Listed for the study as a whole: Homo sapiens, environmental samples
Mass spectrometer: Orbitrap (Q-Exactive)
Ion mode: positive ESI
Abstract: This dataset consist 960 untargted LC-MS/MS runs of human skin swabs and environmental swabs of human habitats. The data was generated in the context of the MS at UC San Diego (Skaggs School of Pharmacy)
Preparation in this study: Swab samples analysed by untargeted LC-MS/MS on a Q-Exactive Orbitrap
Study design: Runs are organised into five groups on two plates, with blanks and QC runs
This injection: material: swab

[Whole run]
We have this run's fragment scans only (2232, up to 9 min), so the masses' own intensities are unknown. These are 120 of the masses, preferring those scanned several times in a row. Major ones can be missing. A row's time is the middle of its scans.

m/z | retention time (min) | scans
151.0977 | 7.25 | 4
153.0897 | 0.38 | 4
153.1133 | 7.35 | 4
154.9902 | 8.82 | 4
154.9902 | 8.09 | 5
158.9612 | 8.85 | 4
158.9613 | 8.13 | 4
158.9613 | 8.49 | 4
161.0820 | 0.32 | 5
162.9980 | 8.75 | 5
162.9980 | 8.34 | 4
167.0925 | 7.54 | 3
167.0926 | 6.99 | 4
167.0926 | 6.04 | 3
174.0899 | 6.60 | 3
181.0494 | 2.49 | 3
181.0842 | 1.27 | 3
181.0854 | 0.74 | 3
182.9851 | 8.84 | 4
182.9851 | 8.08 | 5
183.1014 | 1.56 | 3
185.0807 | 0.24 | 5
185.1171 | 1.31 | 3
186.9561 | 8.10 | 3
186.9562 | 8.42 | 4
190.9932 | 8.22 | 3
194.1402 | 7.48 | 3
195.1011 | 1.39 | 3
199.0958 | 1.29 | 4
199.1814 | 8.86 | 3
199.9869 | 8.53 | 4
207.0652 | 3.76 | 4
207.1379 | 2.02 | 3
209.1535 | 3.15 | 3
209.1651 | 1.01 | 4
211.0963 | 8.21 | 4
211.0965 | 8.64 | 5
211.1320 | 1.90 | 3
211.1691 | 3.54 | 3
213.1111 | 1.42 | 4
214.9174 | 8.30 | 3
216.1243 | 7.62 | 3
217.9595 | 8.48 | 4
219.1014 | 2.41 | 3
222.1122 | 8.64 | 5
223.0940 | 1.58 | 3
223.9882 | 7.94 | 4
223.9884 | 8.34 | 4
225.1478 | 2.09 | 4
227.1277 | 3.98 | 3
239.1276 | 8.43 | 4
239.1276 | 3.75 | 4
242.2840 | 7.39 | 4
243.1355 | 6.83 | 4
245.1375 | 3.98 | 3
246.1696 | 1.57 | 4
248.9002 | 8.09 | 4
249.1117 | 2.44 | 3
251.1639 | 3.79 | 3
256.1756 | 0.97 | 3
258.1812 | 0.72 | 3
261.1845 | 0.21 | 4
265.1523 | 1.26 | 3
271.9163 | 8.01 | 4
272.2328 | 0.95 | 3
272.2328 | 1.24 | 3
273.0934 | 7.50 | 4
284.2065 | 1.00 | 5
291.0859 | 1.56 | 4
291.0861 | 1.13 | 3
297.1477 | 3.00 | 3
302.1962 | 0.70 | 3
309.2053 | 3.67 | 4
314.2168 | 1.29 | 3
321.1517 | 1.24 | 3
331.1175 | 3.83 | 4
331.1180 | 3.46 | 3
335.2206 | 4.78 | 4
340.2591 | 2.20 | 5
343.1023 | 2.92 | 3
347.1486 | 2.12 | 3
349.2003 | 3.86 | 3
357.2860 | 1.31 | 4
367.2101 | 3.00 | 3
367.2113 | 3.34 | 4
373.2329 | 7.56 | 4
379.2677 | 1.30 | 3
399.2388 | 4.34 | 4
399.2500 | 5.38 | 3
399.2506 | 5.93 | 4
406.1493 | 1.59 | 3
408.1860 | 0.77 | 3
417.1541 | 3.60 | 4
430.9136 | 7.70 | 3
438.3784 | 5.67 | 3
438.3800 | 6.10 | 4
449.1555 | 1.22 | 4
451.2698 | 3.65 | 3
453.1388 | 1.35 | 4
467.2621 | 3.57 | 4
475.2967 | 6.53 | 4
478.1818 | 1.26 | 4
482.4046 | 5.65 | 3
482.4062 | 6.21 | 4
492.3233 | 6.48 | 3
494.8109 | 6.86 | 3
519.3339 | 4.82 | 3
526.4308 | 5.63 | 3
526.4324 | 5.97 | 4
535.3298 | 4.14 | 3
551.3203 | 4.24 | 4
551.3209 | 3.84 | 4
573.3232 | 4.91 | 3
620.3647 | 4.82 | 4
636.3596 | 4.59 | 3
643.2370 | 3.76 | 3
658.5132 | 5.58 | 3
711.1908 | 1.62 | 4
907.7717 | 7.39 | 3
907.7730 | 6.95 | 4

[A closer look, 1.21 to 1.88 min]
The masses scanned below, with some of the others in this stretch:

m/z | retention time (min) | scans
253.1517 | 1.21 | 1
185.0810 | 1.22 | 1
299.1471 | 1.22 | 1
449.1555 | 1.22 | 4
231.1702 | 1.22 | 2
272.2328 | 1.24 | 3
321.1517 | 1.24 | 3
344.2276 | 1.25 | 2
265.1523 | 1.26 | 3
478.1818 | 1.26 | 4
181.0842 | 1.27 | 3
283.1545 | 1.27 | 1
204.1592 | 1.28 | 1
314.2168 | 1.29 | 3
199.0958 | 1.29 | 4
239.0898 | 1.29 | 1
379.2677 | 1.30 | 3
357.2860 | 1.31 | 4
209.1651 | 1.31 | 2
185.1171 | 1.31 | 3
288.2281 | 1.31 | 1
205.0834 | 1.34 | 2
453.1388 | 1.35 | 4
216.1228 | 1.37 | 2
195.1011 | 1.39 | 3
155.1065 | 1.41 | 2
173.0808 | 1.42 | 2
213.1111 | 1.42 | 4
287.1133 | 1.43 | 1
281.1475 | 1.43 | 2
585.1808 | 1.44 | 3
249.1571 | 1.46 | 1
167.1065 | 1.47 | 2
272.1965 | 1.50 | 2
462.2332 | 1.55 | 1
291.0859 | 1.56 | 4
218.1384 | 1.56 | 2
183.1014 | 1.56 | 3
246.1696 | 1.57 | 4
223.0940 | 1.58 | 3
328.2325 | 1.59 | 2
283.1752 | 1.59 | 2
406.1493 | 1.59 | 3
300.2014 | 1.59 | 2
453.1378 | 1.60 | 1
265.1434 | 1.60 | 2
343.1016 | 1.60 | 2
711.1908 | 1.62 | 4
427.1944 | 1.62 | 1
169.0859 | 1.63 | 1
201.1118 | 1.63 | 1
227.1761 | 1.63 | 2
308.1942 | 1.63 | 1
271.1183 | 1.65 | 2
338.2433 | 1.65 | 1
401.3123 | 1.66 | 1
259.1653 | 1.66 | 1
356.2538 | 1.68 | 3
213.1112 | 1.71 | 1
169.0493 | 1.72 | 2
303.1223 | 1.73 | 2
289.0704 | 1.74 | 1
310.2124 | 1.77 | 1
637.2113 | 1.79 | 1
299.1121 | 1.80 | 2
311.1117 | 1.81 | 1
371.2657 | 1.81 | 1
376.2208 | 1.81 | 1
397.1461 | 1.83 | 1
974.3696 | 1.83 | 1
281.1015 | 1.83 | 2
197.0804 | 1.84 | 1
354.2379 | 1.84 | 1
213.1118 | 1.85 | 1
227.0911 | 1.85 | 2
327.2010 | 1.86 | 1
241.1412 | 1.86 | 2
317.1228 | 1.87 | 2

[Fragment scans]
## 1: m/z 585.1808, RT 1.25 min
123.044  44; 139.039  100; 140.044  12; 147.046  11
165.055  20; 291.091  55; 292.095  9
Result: Composition C26H33O15+; not identified further. Class: Flavonoids.
Peaks:
123.044 = C7H7O2+
139.039 = C7H7O3+
165.055 = C9H9O3+
291.091 = C8H19O11+

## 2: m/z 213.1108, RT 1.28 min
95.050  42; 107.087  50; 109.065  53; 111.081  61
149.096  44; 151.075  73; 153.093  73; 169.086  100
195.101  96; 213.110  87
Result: Mass differences fit H2O to 195.101. By mass alone: 149.096 C10H13O+, 111.081 C7H11O+, 109.065 C7H9O+, 95.050 C6H7O+.

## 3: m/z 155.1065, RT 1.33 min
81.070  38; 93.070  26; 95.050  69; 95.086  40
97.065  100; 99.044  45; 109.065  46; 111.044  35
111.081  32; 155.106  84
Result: Composition C9H15O2+; not identified further.
Peaks:
81.070 = C6H9+ loss of C3H6O2
93.070 = C7H9+ loss of C2H6O2
95.050 = C6H7O+ loss of C3H8O
95.086 = C7H11+ loss of C2H4O2
97.065 = C6H9O+ loss of C3H6O
99.044 = C5H7O2+ loss of C4H8
109.065 = C7H9O+ loss of C2H6O
111.044 = C6H7O2+ loss of C3H8
111.081 = C7H11O+ loss of C2H4O
155.106 = precursor

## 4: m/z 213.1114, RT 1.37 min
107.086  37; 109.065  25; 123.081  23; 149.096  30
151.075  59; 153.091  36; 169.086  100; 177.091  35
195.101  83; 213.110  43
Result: Composition C11H17O4+; not identified further. A better scan would help confirm this.
Peaks:
107.086 = C8H11+
109.065 = C7H9O+
149.096 = C10H13O+ loss of CH2O2 + H2O
151.075 = C9H11O2+ loss of C2H6O2
153.091 = C9H13O2+ loss of C2H4O2
169.086 = C9H13O3+ loss of C2H4O
177.091 = C11H13O2+ loss of 2 H2O
195.101 = C11H15O3+ loss of H2O
213.110 = precursor

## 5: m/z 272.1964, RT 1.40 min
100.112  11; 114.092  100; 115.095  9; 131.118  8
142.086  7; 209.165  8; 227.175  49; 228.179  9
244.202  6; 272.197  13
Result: Composition C13H26N3O3+; not identified further. Class: Carboxylic acids and derivatives.
Peaks:
100.112 = C6H14N+
114.092 = C6H12NO+
131.118 = C6H15N2O+
142.086 = C7H12NO2+
209.165 = C12H21N2O+ loss of CH5NO2
227.175 = C12H23N2O2+ loss of CH3NO
244.202 = C12H26N3O2+ loss of CO
272.197 = precursor
Candidates for C13H25N3O3 [M+H]+, with the chance of each:
NC(=O)CCCCCNC(=O)CCCCCNC=O (in silico) 10%
something else 90%

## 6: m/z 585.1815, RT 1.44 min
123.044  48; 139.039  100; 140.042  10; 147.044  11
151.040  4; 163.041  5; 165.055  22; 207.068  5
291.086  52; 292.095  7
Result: Composition C26H33O15+; not identified further. Class: Flavonoids.
Peaks:
123.044 = C7H7O2+
139.039 = C7H7O3+
147.044 = C9H7O2+
165.055 = C9H9O3+
291.086 = C15H15O6+

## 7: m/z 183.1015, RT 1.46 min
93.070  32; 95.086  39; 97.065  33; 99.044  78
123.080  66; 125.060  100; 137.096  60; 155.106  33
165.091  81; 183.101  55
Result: Composition C10H15O3+; not identified further.
Peaks:
93.070 = C7H9+ loss of C3H6O3
95.086 = C7H11+ loss of C3H4O3
97.065 = C6H9O+ loss of C4H6O2
99.044 = C5H7O2+ loss of C5H8O
125.060 = C7H9O2+ loss of C3H6O
137.096 = C9H13O+ loss of CH2O2
155.106 = C9H15O2+ loss of CO
165.091 = C10H13O2+ loss of H2O
183.101 = precursor

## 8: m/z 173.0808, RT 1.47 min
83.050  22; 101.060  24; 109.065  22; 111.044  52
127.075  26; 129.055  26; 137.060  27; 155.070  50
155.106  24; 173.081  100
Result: Composition C8H13O4+; not identified further.
Peaks:
83.050 = C5H7O+ loss of C3H6O3
101.060 = C5H9O2+ loss of C3H4O2
109.065 = C7H9O+ loss of CH2O2 + H2O
111.044 = C6H7O2+ loss of C2H6O2
127.075 = C7H11O2+ loss of CH2O2
129.055 = C6H9O3+ loss of C2H4O
137.060 = C8H9O2+ loss of 2 H2O
155.070 = C8H11O3+ loss of H2O
173.081 = precursor

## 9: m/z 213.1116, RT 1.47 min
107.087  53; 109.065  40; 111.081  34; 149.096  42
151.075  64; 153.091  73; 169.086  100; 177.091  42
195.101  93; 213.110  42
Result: The ion is best explained as C11H17O4+.
Peaks:
109.065 = C7H9O+
111.081 = C7H11O+
149.096 = C10H13O+ loss of CH2O2 + H2O
151.075 = C9H11O2+ loss of C2H6O2
153.091 = C9H13O2+ loss of C2H4O2
169.086 = C9H13O3+ loss of C2H4O
177.091 = C11H13O2+ loss of 2 H2O
195.101 = C11H15O3+ loss of H2O
213.110 = precursor

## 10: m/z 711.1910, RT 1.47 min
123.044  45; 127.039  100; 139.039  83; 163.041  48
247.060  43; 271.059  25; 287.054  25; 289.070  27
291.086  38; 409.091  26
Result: Likely formula C35H34O16 ([M+H]+, ion C35H35O16+). Class: Flavonoids.
Peaks:
123.044 = C7H7O2+
127.039 = C6H7O3+
139.039 = C7H7O3+
247.060 = C13H11O5+
271.059 = C15H11O5+
287.054 = C15H11O6+
289.070 = C15H13O6+
291.086 = C15H15O6+
409.091 = C22H17O8+
Candidates for C35H34O16 [M+H]+, with the chance of each:
Oc1cc(O)c2c(c1)OC(c1ccc(O)c(O)c1)C(OC1OCC(O)C(O)C1O)C2c1c(O)cc(O)c2c1OC(c1ccc(O)c(O)c1)C(O)C2 (in silico) 16%
Oc1cc(O)c2c(c1)OC(c1ccc(O)c(O)c1)C(O)C2c1c(OC2OCC(O)C(O)C2O)cc(O)c2c1OC(c1ccc(O)c(O)c1)C(O)C2 6%
something else 78%

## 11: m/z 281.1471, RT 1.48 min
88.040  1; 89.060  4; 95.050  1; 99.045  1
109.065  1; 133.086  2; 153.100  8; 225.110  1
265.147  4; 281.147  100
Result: By mass alone: 109.065 C7H9O+, 89.060 C4H9O2+, 88.040 C3H6NO2+. Often a marker: 89.060 (polyethylene glycol unit); isomers are possible.

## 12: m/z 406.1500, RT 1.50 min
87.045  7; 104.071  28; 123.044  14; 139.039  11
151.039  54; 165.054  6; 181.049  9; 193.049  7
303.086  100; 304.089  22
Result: Likely formula C20H23NO8 ([M+H]+, ion C20H24NO8+). Class: Flavonoids.
Peaks:
87.045 = C4H7O2+
104.071 = C4H10NO2+
123.044 = C7H7O2+
139.039 = C7H7O3+
151.039 = C8H7O3+
165.054 = C9H9O3+
181.049 = C9H9O4+
193.049 = C10H9O4+
303.086 = C16H15O6+
Candidates for C20H23NO8 [M+H]+, with the chance of each:
O=C(O)CCCNCc1c(O)cc(O)c2c1OC(c1ccc(O)c(O)c1)C(O)C2 (in silico) 20%
something else 80%

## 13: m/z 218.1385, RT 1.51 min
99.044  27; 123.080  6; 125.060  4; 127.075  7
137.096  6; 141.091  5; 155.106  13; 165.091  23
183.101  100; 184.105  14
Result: Likely formula C10H16O4 ([M+NH4]+, ion C10H20NO4+).
Peaks:
99.044 = C5H7O2+
127.075 = C7H11O2+ loss of C3H9NO2
137.096 = C9H13O+
141.091 = C8H13O2+ loss of C2H7NO2
155.106 = C9H15O2+ loss of CH5NO2
165.091 = C10H13O2+ loss of 2 H2O + NH3
183.101 = C10H15O3+ loss of H2O + NH3
Candidates for C10H16O4 [M+NH4]+, with the chance of each:
6,9-dioxo-decanoic acid, CC(=O)CCC(=O)CCCCC(=O)O 18%
something else 82%

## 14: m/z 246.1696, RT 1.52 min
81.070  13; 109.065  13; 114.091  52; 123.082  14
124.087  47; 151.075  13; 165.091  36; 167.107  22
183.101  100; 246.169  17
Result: Composition C12H24NO4+; not identified further.
Peaks:
81.070 = C6H9+
109.065 = C7H9O+
151.075 = C9H11O2+
165.091 = C10H13O2+
167.107 = C10H15O2+
183.101 = C10H15O3+
246.169 = precursor

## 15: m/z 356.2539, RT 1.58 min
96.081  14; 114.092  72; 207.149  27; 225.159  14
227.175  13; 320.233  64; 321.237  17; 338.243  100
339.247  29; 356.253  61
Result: Likely formula C18H33N3O4 ([M+H]+, ion C18H34N3O4+).
Peaks:
96.081 = C6H10N+
114.092 = C6H12NO+
207.149 = C12H19N2O+
225.159 = C12H21N2O2+
227.175 = C12H23N2O2+
320.233 = C18H30N3O2+ loss of 2 H2O
338.243 = C18H32N3O3+ loss of H2O
356.253 = precursor

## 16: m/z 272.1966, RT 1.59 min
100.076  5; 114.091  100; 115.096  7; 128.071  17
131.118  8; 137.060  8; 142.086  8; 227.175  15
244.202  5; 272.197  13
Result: Composition C13H26N3O3+; not identified further.
Peaks:
100.076 = C5H10NO+
114.091 = C6H12NO+
128.071 = C6H10NO2+
131.118 = C6H15N2O+
137.060 = C8H9O2+
142.086 = C7H12NO2+
227.175 = C12H23N2O2+ loss of CH3NO
244.202 = C12H26N3O2+ loss of CO
272.197 = precursor
Candidates for C13H25N3O3 [M+H]+, with the chance of each:
NC(=O)CCCCCNC(=O)CCCCCNC=O (in silico) 10%
something else 90%

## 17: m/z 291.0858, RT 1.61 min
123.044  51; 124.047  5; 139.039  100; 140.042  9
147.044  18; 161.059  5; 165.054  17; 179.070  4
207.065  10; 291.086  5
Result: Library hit: epicatechin; C15H14O6; [M+H]+; Oc1cc(O)c2c(c1)OC(c1ccc(O)c(O)c1)C(O)C2. The isomer 3`,4,4`,5,7-Pentahydroxyflavan (Oc1cc(O)c2c(c1)OC(c1ccc(O)c(O)c1)CC2O) fits about as well. Belongs to Phenylpropanoids and polyketides > Flavonoids.
Peaks:
123.044 = C7H7O2+
139.039 = C7H7O3+
147.044 = C9H7O2+
161.059 = C10H9O2+
165.054 = C9H9O3+
179.070 = C10H11O3+
207.065 = C11H11O4+ loss of C4H4O2
291.086 = precursor

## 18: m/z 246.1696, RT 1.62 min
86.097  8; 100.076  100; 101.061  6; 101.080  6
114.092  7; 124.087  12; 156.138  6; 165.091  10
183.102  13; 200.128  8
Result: Ion formula probably C12H24NO4+.
Peaks:
86.097 = C5H12N+
100.076 = C5H10NO+
114.092 = C6H12NO+
156.138 = C9H18NO+ loss of C3H6O3
165.091 = C10H13O2+
183.102 = C10H15O3+
200.128 = C10H18NO3+ loss of C2H6O

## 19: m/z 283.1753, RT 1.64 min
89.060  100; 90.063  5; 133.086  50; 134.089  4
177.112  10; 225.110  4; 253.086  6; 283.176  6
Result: [M+H]+ of C12H26O7. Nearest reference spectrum Hexaethylene glycol, OCCOCCOCCOCCOCCOCCO; the fit is partial, so an isomer is as likely. Class: Organooxygen compounds.
Peaks:
89.060 = C4H9O2+
133.086 = C6H13O3+
177.112 = C8H17O4+
283.176 = precursor

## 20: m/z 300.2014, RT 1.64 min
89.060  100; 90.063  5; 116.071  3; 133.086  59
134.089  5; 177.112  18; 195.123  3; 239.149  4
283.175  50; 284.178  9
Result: Comes out with scan 19, and together they fit one molecule, C12H26O7, as [M+H]+ there and [M+NH4]+ here. [M+NH4]+ of C12H26O7: Hexaethylene glycol, OCCOCCOCCOCCOCCOCCO. Class: Organooxygen compounds.
Peaks:
89.060 = C4H9O2+ from *CCOCCO
133.086 = C6H13O3+ from *CCOCCOCCO
283.175 = C12H27O7+ loss of NH3
Candidates for C12H26O7 [M+NH4]+, with the chance of each:
Hexaethylene glycol, OCCOCCOCCOCCOCCOCCO 93%
something else 7%

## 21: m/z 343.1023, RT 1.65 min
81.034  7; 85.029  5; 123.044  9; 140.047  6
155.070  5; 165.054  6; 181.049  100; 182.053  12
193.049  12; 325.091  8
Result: Composition C15H19O9+; not identified further.
Peaks:
81.034 = C5H5O+
85.029 = C4H5O2+
123.044 = C7H7O2+
155.070 = C8H11O3+
165.054 = C9H9O3+
181.049 = C9H9O4+
193.049 = C10H9O4+
325.091 = C15H17O8+ loss of H2O

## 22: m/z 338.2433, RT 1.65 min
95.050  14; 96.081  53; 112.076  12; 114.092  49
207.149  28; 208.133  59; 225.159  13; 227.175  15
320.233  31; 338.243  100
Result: Appears at about the same time as scan 15, and together they fit one molecule, C18H33N3O4, as [M+H]+ there and [M+H-H2O]+ here. That would make the ion C18H32N3O3+.
Peaks:
95.050 = C6H7O+
96.081 = C6H10N+
112.076 = C6H10NO+
114.092 = C6H12NO+
207.149 = C12H19N2O+
208.133 = C12H18NO2+
225.159 = C12H21N2O2+
227.175 = C12H23N2O2+
320.233 = C18H30N3O2+ loss of H2O
338.243 = precursor

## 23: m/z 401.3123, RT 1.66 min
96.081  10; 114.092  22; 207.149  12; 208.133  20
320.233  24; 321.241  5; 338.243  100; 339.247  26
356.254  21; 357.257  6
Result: Candidate ion formulas, none certain: C20H41N4O4+ 0.17. Mass differences fit C2H7N to 356.254. By mass alone: 114.092 C6H12NO+, 96.081 C6H10N+.

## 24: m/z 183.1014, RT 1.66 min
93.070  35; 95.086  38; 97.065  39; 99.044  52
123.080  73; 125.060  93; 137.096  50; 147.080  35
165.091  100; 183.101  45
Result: Elutes with scan 13, and together they fit one molecule, C10H16O4, as [M+NH4]+ there and [M+H-H2O]+ here. The ion is then C10H15O3+.
Peaks:
93.070 = C7H9+ loss of C3H6O3
95.086 = C7H11+ loss of C3H4O3
97.065 = C6H9O+ loss of C4H6O2
99.044 = C5H7O2+ loss of C5H8O
125.060 = C7H9O2+ loss of C3H6O
137.096 = C9H13O+ loss of CH2O2
147.080 = C10H11O+ loss of 2 H2O
165.091 = C10H13O2+ loss of H2O
183.101 = precursor

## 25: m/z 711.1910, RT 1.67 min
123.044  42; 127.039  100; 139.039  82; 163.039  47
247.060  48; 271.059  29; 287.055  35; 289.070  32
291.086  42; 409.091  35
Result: Likely formula C35H34O16 ([M+H]+, ion C35H35O16+). Class: Flavonoids.
Peaks:
123.044 = C7H7O2+
127.039 = C6H7O3+
139.039 = C7H7O3+
163.039 = C9H7O3+
247.060 = C13H11O5+
271.059 = C15H11O5+
287.055 = C15H11O6+
289.070 = C15H13O6+
291.086 = C15H15O6+
409.091 = C22H17O8+
Candidates for C35H34O16 [M+H]+, with the chance of each:
Oc1cc(O)c2c(c1)OC(c1ccc(O)c(O)c1)C(OC1OCC(O)C(O)C1O)C2c1c(O)cc(O)c2c1OC(c1ccc(O)c(O)c1)C(O)C2 (in silico) 16%
Oc1cc(O)c2c(c1)OC(c1ccc(O)c(O)c1)C(O)C2c1c(OC2OCC(O)C(O)C2O)cc(O)c2c1OC(c1ccc(O)c(O)c1)C(O)C2 6%
something else 78%

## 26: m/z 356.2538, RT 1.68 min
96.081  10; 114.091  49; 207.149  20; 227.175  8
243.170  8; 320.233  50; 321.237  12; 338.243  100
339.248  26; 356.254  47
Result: Composition C18H34N3O4+; not identified further.
Peaks:
96.081 = C6H10N+
114.091 = C6H12NO+
207.149 = C12H19N2O+
227.175 = C12H23N2O2+
243.170 = C12H23N2O3+
320.233 = C18H30N3O2+ loss of 2 H2O
338.243 = C18H32N3O3+ loss of H2O
356.254 = precursor

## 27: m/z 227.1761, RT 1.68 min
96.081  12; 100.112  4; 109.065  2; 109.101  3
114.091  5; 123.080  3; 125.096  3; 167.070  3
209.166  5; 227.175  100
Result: Composition C12H23N2O2+; not identified further.
Peaks:
96.081 = C6H10N+
100.112 = C6H14N+
109.065 = C7H9O+
109.101 = C8H13+
114.091 = C6H12NO+
227.175 = precursor

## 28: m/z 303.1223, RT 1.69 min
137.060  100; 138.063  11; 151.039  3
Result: Likely formula C17H18O5 ([M+H]+, ion C17H19O5+).
Peaks:
137.060 = C8H9O2+

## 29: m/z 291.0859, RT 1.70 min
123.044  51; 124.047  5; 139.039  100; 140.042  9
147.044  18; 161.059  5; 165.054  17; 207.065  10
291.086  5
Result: Putatively epicatechin (C15H14O6, [M+H]+): Oc1ccc(C2Oc3cc(O)cc(O)c3CC2O)cc1O Alternative with the same formula: 3`,4,4`,5,7-Pentahydroxyflavan (Oc1cc(O)c2c(c1)OC(c1ccc(O)c(O)c1)CC2O). Belongs to Flavonoids.
Peaks:
123.044 = C7H7O2+
139.039 = C7H7O3+
147.044 = C9H7O2+
161.059 = C10H9O2+
165.054 = C9H9O3+
207.065 = C11H11O4+ loss of C4H4O2
291.086 = precursor

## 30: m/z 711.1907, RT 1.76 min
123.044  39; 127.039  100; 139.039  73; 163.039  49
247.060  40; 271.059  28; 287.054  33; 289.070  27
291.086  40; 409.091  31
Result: Likely formula C35H34O16 ([M+H]+, ion C35H35O16+). Class: Flavonoids.
Peaks:
123.044 = C7H7O2+
127.039 = C6H7O3+
139.039 = C7H7O3+
163.039 = C9H7O3+
247.060 = C13H11O5+
271.059 = C15H11O5+
287.054 = C15H11O6+
289.070 = C15H13O6+
291.086 = C15H15O6+
409.091 = C22H17O8+
Candidates for C35H34O16 [M+H]+, with the chance of each:
Oc1cc(O)c2c(c1)OC(c1ccc(O)c(O)c1)C(OC1OCC(O)C(O)C1O)C2c1c(O)cc(O)c2c1OC(c1ccc(O)c(O)c1)C(O)C2 (in silico) 16%
Oc1cc(O)c2c(c1)OC(c1ccc(O)c(O)c1)C(O)C2c1c(OC2OCC(O)C(O)C2O)cc(O)c2c1OC(c1ccc(O)c(O)c1)C(O)C2 6%
something else 78%

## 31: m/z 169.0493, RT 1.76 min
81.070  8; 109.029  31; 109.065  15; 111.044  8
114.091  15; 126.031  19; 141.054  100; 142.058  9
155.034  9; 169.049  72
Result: Composition C8H9O4+; not identified further.
Peaks:
81.070 = C6H9+ loss of C2O4
109.029 = C6H5O2+ loss of C2H4O2
111.044 = C6H7O2+ loss of C2H2O2
126.031 = C6H6O3+•
141.054 = C7H9O3+ loss of CO
155.034 = C7H7O4+ loss of CH2
169.049 = precursor

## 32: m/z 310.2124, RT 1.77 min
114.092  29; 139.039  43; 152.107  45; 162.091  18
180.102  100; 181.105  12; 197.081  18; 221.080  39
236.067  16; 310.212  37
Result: Likely formula C16H27N3O3 ([M+H]+, ion C16H28N3O3+).
Peaks:
114.092 = C6H12NO+
139.039 = C7H7O3+
152.107 = C9H14NO+
162.091 = C10H12NO+
180.102 = C10H14NO2+
310.212 = precursor

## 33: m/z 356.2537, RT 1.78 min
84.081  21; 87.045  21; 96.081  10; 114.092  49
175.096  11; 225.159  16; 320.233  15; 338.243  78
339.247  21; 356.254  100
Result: Likely formula C18H33N3O4 ([M+H]+, ion C18H34N3O4+).
Peaks:
84.081 = C5H10N+
87.045 = C4H7O2+
96.081 = C6H10N+
114.092 = C6H12NO+
175.096 = C8H15O4+
225.159 = C12H21N2O2+
320.233 = C18H30N3O2+ loss of 2 H2O
338.243 = C18H32N3O3+ loss of H2O
356.254 = precursor

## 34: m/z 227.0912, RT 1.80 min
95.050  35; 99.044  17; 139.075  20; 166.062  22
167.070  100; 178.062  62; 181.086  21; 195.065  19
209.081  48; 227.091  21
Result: Composition C11H15O5+; not identified further.
Peaks:
95.050 = C6H7O+
99.044 = C5H7O2+
139.075 = C8H11O2+ loss of C3H4O3
166.062 = C9H10O3+•
167.070 = C9H11O3+ loss of C2H4O2
178.062 = C10H10O3+•
181.086 = C10H13O3+ loss of CH2O2
195.065 = C10H11O4+ loss of CH4O
209.081 = C11H13O4+ loss of H2O
227.091 = precursor

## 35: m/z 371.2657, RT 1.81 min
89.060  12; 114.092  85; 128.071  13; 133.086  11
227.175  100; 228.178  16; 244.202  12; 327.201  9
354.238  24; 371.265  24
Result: Likely formula C18H34N4O4 ([M+H]+, ion C18H35N4O4+). Class: Fatty Acyls.
Peaks:
114.092 = C6H12NO+
128.071 = C6H10NO2+
227.175 = C12H23N2O2+
244.202 = C12H26N3O2+
354.238 = C18H32N3O4+ loss of NH3
371.265 = precursor
Candidates for C18H34N4O4 [M+H]+, with the chance of each:
NC(=O)CCCCCNC(=O)CCCCCNC(=O)CCCCC(N)=O (in silico) 22%
something else 78%

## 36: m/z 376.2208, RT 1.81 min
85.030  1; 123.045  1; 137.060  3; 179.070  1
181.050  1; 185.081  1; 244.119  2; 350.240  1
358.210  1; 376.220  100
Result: Composition C18H31N3NaO4+; not identified further. This ion alone may not settle the call.
Peaks:
137.060 = C8H9O2+
179.070 = C10H11O3+
181.050 = C9H9O4+
185.081 = C9H13O4+
244.119 = C12H17N2NaO2+•
358.210 = C18H29N3NaO3+ loss of H2O
376.220 = precursor

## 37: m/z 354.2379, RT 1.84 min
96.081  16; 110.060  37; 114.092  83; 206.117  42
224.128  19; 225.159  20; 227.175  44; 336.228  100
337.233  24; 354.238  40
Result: Comes out with scan 35, and together they fit one molecule, C18H34N4O4, as [M+H]+ there and [M+H-NH3]+ here. That would make the ion C18H32N3O4+.
Peaks:
96.081 = C6H10N+
110.060 = C6H8NO+
114.092 = C6H12NO+
206.117 = C12H16NO2+
224.128 = C12H18NO3+
225.159 = C12H21N2O2+
227.175 = C12H23N2O2+
336.228 = C18H30N3O3+ loss of H2O
354.238 = precursor

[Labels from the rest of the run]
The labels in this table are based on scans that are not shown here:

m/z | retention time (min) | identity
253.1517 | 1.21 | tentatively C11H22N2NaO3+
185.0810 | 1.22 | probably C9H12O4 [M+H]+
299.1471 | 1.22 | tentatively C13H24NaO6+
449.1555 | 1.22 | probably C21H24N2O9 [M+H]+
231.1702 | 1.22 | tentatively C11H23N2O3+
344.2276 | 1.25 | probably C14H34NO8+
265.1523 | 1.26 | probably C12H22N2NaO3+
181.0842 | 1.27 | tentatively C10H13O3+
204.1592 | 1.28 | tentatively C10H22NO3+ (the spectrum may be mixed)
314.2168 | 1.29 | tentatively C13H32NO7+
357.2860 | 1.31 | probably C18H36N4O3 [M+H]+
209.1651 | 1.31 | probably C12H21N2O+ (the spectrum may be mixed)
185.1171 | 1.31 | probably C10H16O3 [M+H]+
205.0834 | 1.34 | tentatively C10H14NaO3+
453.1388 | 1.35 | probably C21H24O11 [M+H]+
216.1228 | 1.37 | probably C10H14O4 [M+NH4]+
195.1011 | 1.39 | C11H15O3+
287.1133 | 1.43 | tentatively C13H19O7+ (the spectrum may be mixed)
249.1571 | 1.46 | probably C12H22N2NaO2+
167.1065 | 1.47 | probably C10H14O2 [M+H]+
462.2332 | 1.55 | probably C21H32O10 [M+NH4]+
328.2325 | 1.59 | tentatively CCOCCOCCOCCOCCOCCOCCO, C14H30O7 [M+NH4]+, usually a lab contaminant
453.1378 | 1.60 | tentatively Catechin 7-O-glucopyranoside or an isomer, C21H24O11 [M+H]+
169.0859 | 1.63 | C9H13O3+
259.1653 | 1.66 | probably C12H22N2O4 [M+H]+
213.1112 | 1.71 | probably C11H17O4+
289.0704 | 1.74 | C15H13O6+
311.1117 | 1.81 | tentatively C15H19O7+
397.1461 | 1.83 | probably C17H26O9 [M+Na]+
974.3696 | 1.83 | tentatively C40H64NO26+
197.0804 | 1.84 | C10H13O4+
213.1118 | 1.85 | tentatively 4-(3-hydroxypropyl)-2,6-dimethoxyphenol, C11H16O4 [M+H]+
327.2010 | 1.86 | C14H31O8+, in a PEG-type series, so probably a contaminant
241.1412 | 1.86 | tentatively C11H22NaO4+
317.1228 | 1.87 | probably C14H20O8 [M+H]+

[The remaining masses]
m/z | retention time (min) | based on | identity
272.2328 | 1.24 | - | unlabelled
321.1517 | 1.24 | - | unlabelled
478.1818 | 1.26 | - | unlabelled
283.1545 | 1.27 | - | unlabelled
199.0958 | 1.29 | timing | probably [M+H]+ of the molecule that gives 216.1228 (C10H14O4)
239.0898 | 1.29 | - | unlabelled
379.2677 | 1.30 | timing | probably [M+Na]+ of the molecule that gives 357.2860 (C18H36N4O3)
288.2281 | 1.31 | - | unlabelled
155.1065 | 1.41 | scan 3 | C9H15O2+
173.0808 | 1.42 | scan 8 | C8H13O4+
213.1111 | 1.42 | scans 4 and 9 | probably C11H17O4+
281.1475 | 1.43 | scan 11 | unlabelled
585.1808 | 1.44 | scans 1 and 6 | C26H33O15+
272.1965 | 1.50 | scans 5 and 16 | C13H26N3O3+
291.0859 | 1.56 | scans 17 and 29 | putatively epicatechin or an isomer, C15H14O6 [M+H]+
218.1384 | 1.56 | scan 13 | probably C10H16O4 [M+NH4]+
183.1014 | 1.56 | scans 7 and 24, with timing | probably [M+H-H2O]+ of the molecule that gives 218.1384 (C10H16O4)
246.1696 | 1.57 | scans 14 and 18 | C12H24NO4+
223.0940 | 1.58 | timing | probably [M+Na]+ of the molecule that gives 218.1384 (C10H16O4)
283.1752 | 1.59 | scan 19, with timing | probably [M+H]+ of the molecule that gives 300.2014 (Hexaethylene glycol), usually a lab contaminant
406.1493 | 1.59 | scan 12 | probably C20H23NO8 [M+H]+
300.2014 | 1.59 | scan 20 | Hexaethylene glycol, C12H26O7 [M+NH4]+, usually a lab contaminant
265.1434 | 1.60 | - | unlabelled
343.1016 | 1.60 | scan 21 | C15H19O9+
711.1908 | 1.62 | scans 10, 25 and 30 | probably C35H34O16 [M+H]+
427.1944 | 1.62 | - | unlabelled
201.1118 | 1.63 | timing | probably [M+H]+ of the molecule that gives 218.1384 (C10H16O4)
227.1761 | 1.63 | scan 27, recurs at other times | C12H23N2O2+ (perhaps background, or a peak's tail)
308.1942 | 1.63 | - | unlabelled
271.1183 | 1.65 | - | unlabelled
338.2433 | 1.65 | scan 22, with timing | probably [M+H-H2O]+ of the molecule that gives 356.2538 (C18H33N3O4)
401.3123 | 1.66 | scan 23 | unlabelled
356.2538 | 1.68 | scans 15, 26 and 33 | probably C18H33N3O4 [M+H]+
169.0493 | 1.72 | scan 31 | C8H9O4+
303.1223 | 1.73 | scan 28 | probably C17H18O5 [M+H]+
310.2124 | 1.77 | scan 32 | probably C16H27N3O3 [M+H]+
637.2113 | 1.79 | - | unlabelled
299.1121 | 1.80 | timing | probably [M+H-H2O]+ of the molecule that gives 317.1228 (C14H20O8)
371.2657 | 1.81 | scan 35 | probably C18H34N4O4 [M+H]+
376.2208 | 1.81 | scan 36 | probably C18H31N3NaO4+
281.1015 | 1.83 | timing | probably [M+H-2H2O]+ of the molecule that gives 317.1228 (C14H20O8)
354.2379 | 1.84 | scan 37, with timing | probably [M+H-NH3]+ of the molecule that gives 371.2657 (C18H34N4O4)
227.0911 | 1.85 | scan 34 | C11H15O5+

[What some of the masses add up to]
- At 1.31 min, 2 masses probably come from one molecule, C18H36N4O3: 357.2860 [M+H]+ and 379.2677 [M+Na]+.
- At 1.37 min, 2 masses probably come from one molecule, C10H14O4: 216.1228 [M+NH4]+ and 199.0958 [M+H]+.
- At 1.56 min, 4 masses probably come from one molecule, C10H16O4: 218.1384 [M+NH4]+, 201.1118 [M+H]+, 223.0940 [M+Na]+ and 183.1014 [M+H-H2O]+.
- At 1.59 min, 2 masses probably come from one molecule, Hexaethylene glycol (C12H26O7), usually a lab contaminant: 300.2014 [M+NH4]+ and 283.1752 [M+H]+.
- At 1.68 min, 2 masses probably come from one molecule, C18H33N3O4: 356.2538 [M+H]+ and 338.2433 [M+H-H2O]+.
- At 1.81 min, 2 masses probably come from one molecule, C18H34N4O4: 371.2657 [M+H]+ and 354.2379 [M+H-NH3]+.
- At 1.87 min, 3 masses probably come from one molecule, C14H20O8: 317.1228 [M+H]+, 299.1121 [M+H-H2O]+ and 281.1015 [M+H-2H2O]+.